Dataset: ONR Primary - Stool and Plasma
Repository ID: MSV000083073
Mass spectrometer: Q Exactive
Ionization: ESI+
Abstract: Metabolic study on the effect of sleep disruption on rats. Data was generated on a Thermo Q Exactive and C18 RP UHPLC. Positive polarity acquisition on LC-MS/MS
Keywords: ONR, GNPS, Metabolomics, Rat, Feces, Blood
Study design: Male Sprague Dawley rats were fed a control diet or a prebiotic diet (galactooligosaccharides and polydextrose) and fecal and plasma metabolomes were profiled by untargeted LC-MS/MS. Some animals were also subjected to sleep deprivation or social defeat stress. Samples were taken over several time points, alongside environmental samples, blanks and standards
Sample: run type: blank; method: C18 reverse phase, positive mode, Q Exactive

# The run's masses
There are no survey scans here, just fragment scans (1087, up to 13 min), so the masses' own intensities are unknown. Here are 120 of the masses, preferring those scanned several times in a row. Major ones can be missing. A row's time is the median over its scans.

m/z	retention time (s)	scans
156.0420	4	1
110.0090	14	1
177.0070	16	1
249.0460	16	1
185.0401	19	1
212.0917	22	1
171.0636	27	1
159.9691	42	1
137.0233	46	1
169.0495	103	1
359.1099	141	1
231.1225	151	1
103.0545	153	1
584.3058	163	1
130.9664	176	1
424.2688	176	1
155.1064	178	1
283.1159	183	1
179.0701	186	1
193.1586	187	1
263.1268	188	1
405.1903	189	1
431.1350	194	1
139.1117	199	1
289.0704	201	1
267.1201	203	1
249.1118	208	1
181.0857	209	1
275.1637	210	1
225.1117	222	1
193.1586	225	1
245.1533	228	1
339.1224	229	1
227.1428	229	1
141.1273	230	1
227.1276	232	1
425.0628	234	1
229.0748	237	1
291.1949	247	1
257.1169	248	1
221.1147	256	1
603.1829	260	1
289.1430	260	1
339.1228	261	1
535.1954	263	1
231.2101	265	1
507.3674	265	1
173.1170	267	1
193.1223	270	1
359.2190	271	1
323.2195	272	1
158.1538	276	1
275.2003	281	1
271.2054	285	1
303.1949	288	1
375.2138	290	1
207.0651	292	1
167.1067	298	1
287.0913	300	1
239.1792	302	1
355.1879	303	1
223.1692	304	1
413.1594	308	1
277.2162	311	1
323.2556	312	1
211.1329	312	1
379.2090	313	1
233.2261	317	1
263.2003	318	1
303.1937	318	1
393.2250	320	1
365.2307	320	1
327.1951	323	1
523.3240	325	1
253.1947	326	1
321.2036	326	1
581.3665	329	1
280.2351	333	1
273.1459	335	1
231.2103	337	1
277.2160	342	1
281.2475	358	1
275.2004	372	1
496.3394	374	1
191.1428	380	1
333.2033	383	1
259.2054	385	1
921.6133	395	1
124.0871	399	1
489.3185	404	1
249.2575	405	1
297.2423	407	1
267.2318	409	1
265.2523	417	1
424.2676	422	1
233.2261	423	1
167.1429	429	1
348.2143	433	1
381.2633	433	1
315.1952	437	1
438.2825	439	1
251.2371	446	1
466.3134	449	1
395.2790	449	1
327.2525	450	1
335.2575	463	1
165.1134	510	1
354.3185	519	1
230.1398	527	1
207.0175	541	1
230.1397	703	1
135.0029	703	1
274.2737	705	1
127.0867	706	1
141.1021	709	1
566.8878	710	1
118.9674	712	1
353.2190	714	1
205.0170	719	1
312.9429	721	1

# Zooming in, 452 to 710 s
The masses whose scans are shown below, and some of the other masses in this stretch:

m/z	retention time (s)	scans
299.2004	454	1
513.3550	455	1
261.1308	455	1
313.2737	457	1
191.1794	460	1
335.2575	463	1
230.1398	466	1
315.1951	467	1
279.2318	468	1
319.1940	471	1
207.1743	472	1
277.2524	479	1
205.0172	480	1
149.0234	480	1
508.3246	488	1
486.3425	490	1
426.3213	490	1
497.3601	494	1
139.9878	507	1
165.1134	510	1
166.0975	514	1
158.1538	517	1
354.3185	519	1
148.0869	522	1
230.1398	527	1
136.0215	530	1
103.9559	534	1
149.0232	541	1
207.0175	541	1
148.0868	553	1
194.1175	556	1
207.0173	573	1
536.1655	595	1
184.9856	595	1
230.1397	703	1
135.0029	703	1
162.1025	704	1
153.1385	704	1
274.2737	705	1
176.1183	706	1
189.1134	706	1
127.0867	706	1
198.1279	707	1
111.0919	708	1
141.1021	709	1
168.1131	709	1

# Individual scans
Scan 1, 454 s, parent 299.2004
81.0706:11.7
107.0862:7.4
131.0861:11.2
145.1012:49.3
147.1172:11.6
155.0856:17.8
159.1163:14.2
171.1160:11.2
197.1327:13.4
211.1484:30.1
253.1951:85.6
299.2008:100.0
The ion is C20H27O2+. Class: Prenol lipids.
Fragment ions:
- 81.0706 C6H9+
- 107.0862 C8H11+
- 131.0861 C10H11+
- 145.1012 C11H13+
- 147.1172 C11H15+
- 155.0856 C12H11+
- 159.1163 C12H15+
- 197.1327 C15H17+
- 211.1484 C16H19+ loss of C4H8O2
- 253.1951 C19H25+ loss of CH2O2
- 299.2008 C20H27O2+ (precursor)

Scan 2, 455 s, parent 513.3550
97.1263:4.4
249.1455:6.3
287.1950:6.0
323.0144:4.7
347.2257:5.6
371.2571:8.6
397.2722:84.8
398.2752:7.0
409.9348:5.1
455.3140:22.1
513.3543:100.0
Tentative composition C30H50NaO5+.
Fragment ions:
- 371.2571 C22H36NaO3+
- 397.2722 C24H38NaO3+
- 455.3140 C27H44NaO4+ loss of C3H6O
- 513.3543 C30H50NaO5+ (precursor)

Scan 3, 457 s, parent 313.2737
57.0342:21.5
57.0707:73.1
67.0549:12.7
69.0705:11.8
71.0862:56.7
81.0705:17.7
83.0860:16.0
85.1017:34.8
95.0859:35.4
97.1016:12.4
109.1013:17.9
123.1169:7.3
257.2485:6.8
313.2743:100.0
[M+H-H2O]+ of MG 16:0, C19H38O4.
Fragment ions:
- 57.0342 C3H5O+
- 57.0707 C4H9+
- 67.0549 C5H7+
- 69.0705 C5H9+
- 71.0862 C5H11+
- 81.0705 C6H9+
- 83.0860 C6H11+
- 85.1017 C6H13+
- 95.0859 C7H11+
- 97.1016 C7H13+
- 109.1013 C8H13+
- 123.1169 C9H15+
- 257.2485 C16H33O2+ loss of C3H4O
- 313.2743 C19H37O3+ (precursor)

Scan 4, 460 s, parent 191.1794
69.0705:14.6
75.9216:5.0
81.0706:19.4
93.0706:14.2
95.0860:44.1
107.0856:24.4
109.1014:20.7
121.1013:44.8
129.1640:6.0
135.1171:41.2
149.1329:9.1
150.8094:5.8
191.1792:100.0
The ion is C14H23+.
Fragment ions:
- 69.0705 C5H9+
- 81.0706 C6H9+
- 93.0706 C7H9+ loss of C7H14
- 95.0860 C7H11+ loss of C7H12
- 107.0856 C8H11+ loss of C6H12
- 109.1014 C8H13+ loss of C6H10
- 121.1013 C9H13+ loss of C5H10
- 135.1171 C10H15+ loss of C4H8
- 149.1329 C11H17+ loss of C3H6
- 191.1792 C14H23+ (precursor)

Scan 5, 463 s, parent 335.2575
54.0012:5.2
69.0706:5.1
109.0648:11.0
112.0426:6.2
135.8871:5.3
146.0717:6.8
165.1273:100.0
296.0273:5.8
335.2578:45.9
Tentative composition C21H35O3+.
Fragment ions:
- 69.0706 C5H9+
- 109.0648 C7H9O+
- 165.1273 C11H17O+
- 335.2578 C21H35O3+ (precursor)

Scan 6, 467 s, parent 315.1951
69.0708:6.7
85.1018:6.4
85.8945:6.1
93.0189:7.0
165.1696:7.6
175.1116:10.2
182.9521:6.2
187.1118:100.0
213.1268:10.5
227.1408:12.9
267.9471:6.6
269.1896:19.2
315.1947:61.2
Ion C20H27O3+, likely [M+H]+ of C20H26O3; structure open. Class: Prenol lipids.
Fragment ions:
- 69.0708 C5H9+
- 85.1018 C6H13+
- 175.1116 C12H15O+
- 187.1118 C13H15O+
- 269.1896 C19H25O+ loss of CH2O2
- 315.1947 C20H27O3+ (precursor)

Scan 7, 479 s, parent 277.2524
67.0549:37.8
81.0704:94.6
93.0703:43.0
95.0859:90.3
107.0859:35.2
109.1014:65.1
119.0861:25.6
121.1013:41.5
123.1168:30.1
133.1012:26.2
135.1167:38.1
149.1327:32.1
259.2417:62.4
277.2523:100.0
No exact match. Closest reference: FA 20:3 ([M+H-H2O]+ 289.2526), shifted by -12.0000 (-C). That gives C19H33O+. The scaffold is a hypothesis.
Fragment ions:
- 67.0549 C5H7+
- 81.0704 C6H9+
- 93.0703 C7H9+
- 95.0859 C7H11+
- 107.0859 C8H11+
- 109.1014 C8H13+
- 119.0861 C9H11+
- 121.1013 C9H13+
- 123.1168 C9H15+
- 133.1012 C10H13+
- 135.1167 C10H15+
- 149.1327 C11H17+
- 259.2417 C19H31+ loss of H2O
- 277.2523 C19H33O+ (precursor)

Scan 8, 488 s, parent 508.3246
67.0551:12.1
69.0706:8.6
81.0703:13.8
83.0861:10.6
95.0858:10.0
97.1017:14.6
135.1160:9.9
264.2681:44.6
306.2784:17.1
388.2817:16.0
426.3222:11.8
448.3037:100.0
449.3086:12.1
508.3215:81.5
Neutral losses: C2H4O2 to 448.3037. Low-mass fragments fit 97.1017 C7H13+, 95.0858 C7H11+, 83.0861 C6H11+, 81.0703 C6H9+.

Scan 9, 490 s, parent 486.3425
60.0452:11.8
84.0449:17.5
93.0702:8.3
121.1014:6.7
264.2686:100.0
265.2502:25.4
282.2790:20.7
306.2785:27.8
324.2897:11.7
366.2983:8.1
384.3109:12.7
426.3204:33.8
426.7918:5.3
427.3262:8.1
Tentatively [(2S,3S,4R)-2-acetamido-3,4-diacetyloxyoctadecyl] acetate, CCCCCCCCCCCCCCC(OC(C)=O)C(OC(C)=O)C(COC(C)=O)NC(C)=O or a related isomer (C26H47NO7, [M+H]+). Class: Carboxylic acids and derivatives.
Ranked candidates for C26H47NO7 [M+H]+:
- [(2S,3S,4R)-2-acetamido-3,4-diacetyloxyoctadecyl] acetate, CCCCCCCCCCCCCCC(OC(C)=O)C(OC(C)=O)C(COC(C)=O)NC(C)=O 0.32
- CC(=O)NC(COC(C)=O)C(OC(C)=O)C(CCCCCCCCCCCC(C)C)OC(C)=O (in silico) 0.06
- none of these 0.62
Fragment ions:
- 60.0452 C2H6NO+
- 84.0449 C4H6NO+
- 93.0702 C7H9+
- 121.1014 C9H13+
- 264.2686 C18H34N+
- 282.2790 C18H36NO+
- 324.2897 C20H38NO2+
- 384.3109 C22H42NO4+

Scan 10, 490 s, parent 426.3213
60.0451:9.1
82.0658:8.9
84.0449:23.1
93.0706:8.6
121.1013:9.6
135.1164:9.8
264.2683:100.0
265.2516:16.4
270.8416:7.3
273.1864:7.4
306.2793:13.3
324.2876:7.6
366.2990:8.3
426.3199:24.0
The ion is C24H44NO5+. Class: Carboxylic acids and derivatives.
Ranked candidates:
- N,O,O-Triacetylsphingosine, CCCCCCCCCCCCCC=CC(OC(C)=O)C(COC(C)=O)NC(C)=O as [M+H]+ 0.41
- CCCCCCCCCCCCCCC(O)C(OC(C)=O)C(COC(C)=O)NC(C)=O as [M+H-H2O]+ 0.07
- CCCCCCCCCCCCCCC(OC(C)=O)C(O)C(COC(C)=O)NC(C)=O as [M+H-H2O]+ 0.06
- CCCCCCCCCCCCCCC(OC(C)=O)C(OC(C)=O)C(CO)NC(C)=O as [M+H-H2O]+ 0.05
- none of these 0.41
Fragment ions:
- 60.0451 C2H6NO+
- 82.0658 C5H8N+
- 84.0449 C4H6NO+
- 93.0706 C7H9+
- 121.1013 C9H13+
- 135.1164 C10H15+
- 264.2683 C18H34N+
- 306.2793 C20H36NO+
- 426.3199 C24H44NO5+ (precursor)

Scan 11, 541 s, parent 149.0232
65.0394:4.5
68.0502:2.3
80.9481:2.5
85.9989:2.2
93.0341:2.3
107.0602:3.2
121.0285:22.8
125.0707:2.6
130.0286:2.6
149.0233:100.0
The ion is C8H5O3+.
Fragment ions:
- 65.0394 C5H5+ loss of C3O3
- 93.0341 C6H5O+ loss of C2O2
- 121.0285 C7H5O2+ loss of CO
- 149.0233 C8H5O3+ (precursor)

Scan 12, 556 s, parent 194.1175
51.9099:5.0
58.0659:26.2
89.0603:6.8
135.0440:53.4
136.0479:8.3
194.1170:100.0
Ion C11H16NO2+, likely [M+H]+ of C11H15NO2; structure open.
Ranked candidates for C11H15NO2 [M+H]+:
- 1,3-Benzodioxolylbutanamine, CCC(N)Cc1ccc2c(c1)OCO2 0.12
- none of these 0.88
Fragment ions:
- 58.0659 C3H8N+
- 135.0440 C8H7O2+ loss of C3H9N
- 194.1170 C11H16NO2+ (precursor)

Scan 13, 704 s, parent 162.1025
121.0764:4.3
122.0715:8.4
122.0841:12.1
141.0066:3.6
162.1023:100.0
The ion is C9H12N3+.
Fragment ions:
- 121.0764 C7H9N2+ loss of C2H3N
- 122.0715 C6H8N3+ loss of C3H4
- 122.0841 C7H10N2+•
- 162.1023 C9H12N3+ (precursor)

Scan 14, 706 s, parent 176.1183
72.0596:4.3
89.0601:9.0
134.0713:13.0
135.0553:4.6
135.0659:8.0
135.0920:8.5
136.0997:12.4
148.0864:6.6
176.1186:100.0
The ion is C10H14N3+.
Fragment ions:
- 134.0713 C7H8N3+ loss of C3H6
- 135.0920 C8H11N2+ loss of C2H3N
- 136.0997 C8H12N2+•
- 148.0864 C8H10N3+ loss of C2H4
- 176.1186 C10H14N3+ (precursor)

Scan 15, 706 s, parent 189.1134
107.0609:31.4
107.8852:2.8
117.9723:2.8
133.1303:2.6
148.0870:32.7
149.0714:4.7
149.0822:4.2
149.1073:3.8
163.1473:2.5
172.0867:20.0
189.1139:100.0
The ion is C10H13N4+.
Fragment ions:
- 107.0609 C6H7N2+ loss of C4H6N2
- 148.0870 C8H10N3+ loss of C2H3N
- 149.0822 C7H9N4+ loss of C3H4
- 149.1073 C9H13N2+ loss of CN2
- 172.0867 C10H10N3+ loss of NH3
- 189.1139 C10H13N4+ (precursor)

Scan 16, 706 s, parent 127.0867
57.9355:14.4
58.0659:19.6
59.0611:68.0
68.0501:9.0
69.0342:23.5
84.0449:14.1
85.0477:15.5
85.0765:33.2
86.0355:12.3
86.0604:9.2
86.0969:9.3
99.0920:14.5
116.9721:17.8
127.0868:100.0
Ion C6H11N2O+, likely [M+H]+ of C6H10N2O; structure open.
Ranked candidates for C6H10N2O [M+H]+:
- 2,4-dimethyl-4,5-dihydro-1H-pyrimidin-6-one, CC1=NC(C)CC(=O)N1 0.45
- 2-methyl-1,4,5,6-tetrahydro-1,3-diazepin-7-one, CC1=NCCCC(=O)N1 0.06
- none of these 0.49
Fragment ions:
- 58.0659 C3H8N+ loss of C3H3NO
- 59.0611 C2H7N2+ loss of C4H4O
- 68.0501 C4H6N+ loss of C2H5NO
- 69.0342 C4H5O+ loss of C2H6N2
- 84.0449 C4H6NO+ loss of C2H5N
- 85.0765 C4H9N2+ loss of C2H2O
- 86.0604 C4H8NO+ loss of C2H3N
- 99.0920 C5H11N2+ loss of CO
- 127.0868 C6H11N2O+ (precursor)

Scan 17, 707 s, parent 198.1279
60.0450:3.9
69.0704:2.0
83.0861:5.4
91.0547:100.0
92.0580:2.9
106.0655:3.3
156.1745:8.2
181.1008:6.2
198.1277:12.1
The ion is C14H16N+. Class: Benzene and substituted derivatives.
Fragment ions:
- 83.0861 C6H11+
- 91.0547 C7H7+
- 181.1008 C14H13+ loss of NH3
- 198.1277 C14H16N+ (precursor)

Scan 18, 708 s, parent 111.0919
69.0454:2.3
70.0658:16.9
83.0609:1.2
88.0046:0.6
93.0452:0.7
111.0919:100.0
The ion is C6H11N2+.
Fragment ions:
- 69.0454 C3H5N2+ loss of C3H6
- 70.0658 C4H8N+ loss of C2H3N
- 83.0609 C4H7N2+ loss of C2H4
- 111.0919 C6H11N2+ (precursor)

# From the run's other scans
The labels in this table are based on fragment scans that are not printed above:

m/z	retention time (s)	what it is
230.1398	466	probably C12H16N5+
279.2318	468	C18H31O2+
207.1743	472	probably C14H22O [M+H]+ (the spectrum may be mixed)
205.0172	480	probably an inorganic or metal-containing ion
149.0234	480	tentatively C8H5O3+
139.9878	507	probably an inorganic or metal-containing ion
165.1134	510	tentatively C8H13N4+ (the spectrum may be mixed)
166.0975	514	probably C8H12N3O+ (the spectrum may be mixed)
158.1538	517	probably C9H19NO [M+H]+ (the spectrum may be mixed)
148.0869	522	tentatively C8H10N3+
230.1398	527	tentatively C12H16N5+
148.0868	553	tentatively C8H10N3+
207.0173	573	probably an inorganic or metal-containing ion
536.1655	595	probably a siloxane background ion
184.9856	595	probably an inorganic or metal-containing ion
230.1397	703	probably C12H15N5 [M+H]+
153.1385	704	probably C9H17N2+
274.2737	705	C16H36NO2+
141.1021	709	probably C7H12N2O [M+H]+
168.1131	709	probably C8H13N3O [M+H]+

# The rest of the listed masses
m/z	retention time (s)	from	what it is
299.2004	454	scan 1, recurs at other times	C20H27O2+ (perhaps background, or a peak's tail)
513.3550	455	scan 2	tentatively C30H50NaO5+
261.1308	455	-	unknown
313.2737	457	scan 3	MG 16:0, C19H38O4 [M+H-H2O]+
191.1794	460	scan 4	C14H23+
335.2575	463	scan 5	tentatively C21H35O3+
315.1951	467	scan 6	probably C20H26O3 [M+H]+
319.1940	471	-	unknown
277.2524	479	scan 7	C19H33O+
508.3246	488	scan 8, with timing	probably [M+Na]+ of the molecule that gives 486.3425 (C26H47NO7)
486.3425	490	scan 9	tentatively [(2S,3S,4R)-2-acetamido-3,4-diacetyloxyoctadecyl] acetate or an isomer, C26H47NO7 [M+H]+
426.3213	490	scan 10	C24H44NO5+
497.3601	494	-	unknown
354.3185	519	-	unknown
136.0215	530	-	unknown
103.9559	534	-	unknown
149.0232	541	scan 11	C8H5O3+
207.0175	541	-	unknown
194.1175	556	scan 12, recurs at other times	probably C11H15NO2 [M+H]+ (perhaps background, or a peak's tail)
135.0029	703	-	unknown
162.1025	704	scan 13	C9H12N3+
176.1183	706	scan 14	C10H14N3+
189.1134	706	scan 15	C10H13N4+
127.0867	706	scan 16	probably C6H10N2O [M+H]+
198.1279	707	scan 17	C14H16N+
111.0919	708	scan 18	C6H11N2+

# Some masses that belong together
- At 490 s, 2 masses probably come from one molecule, tentatively [(2S,3S,4R)-2-acetamido-3,4-diacetyloxyoctadecyl] acetate or an isomer (C26H47NO7): 486.3425 [M+H]+ and 508.3246 [M+Na]+.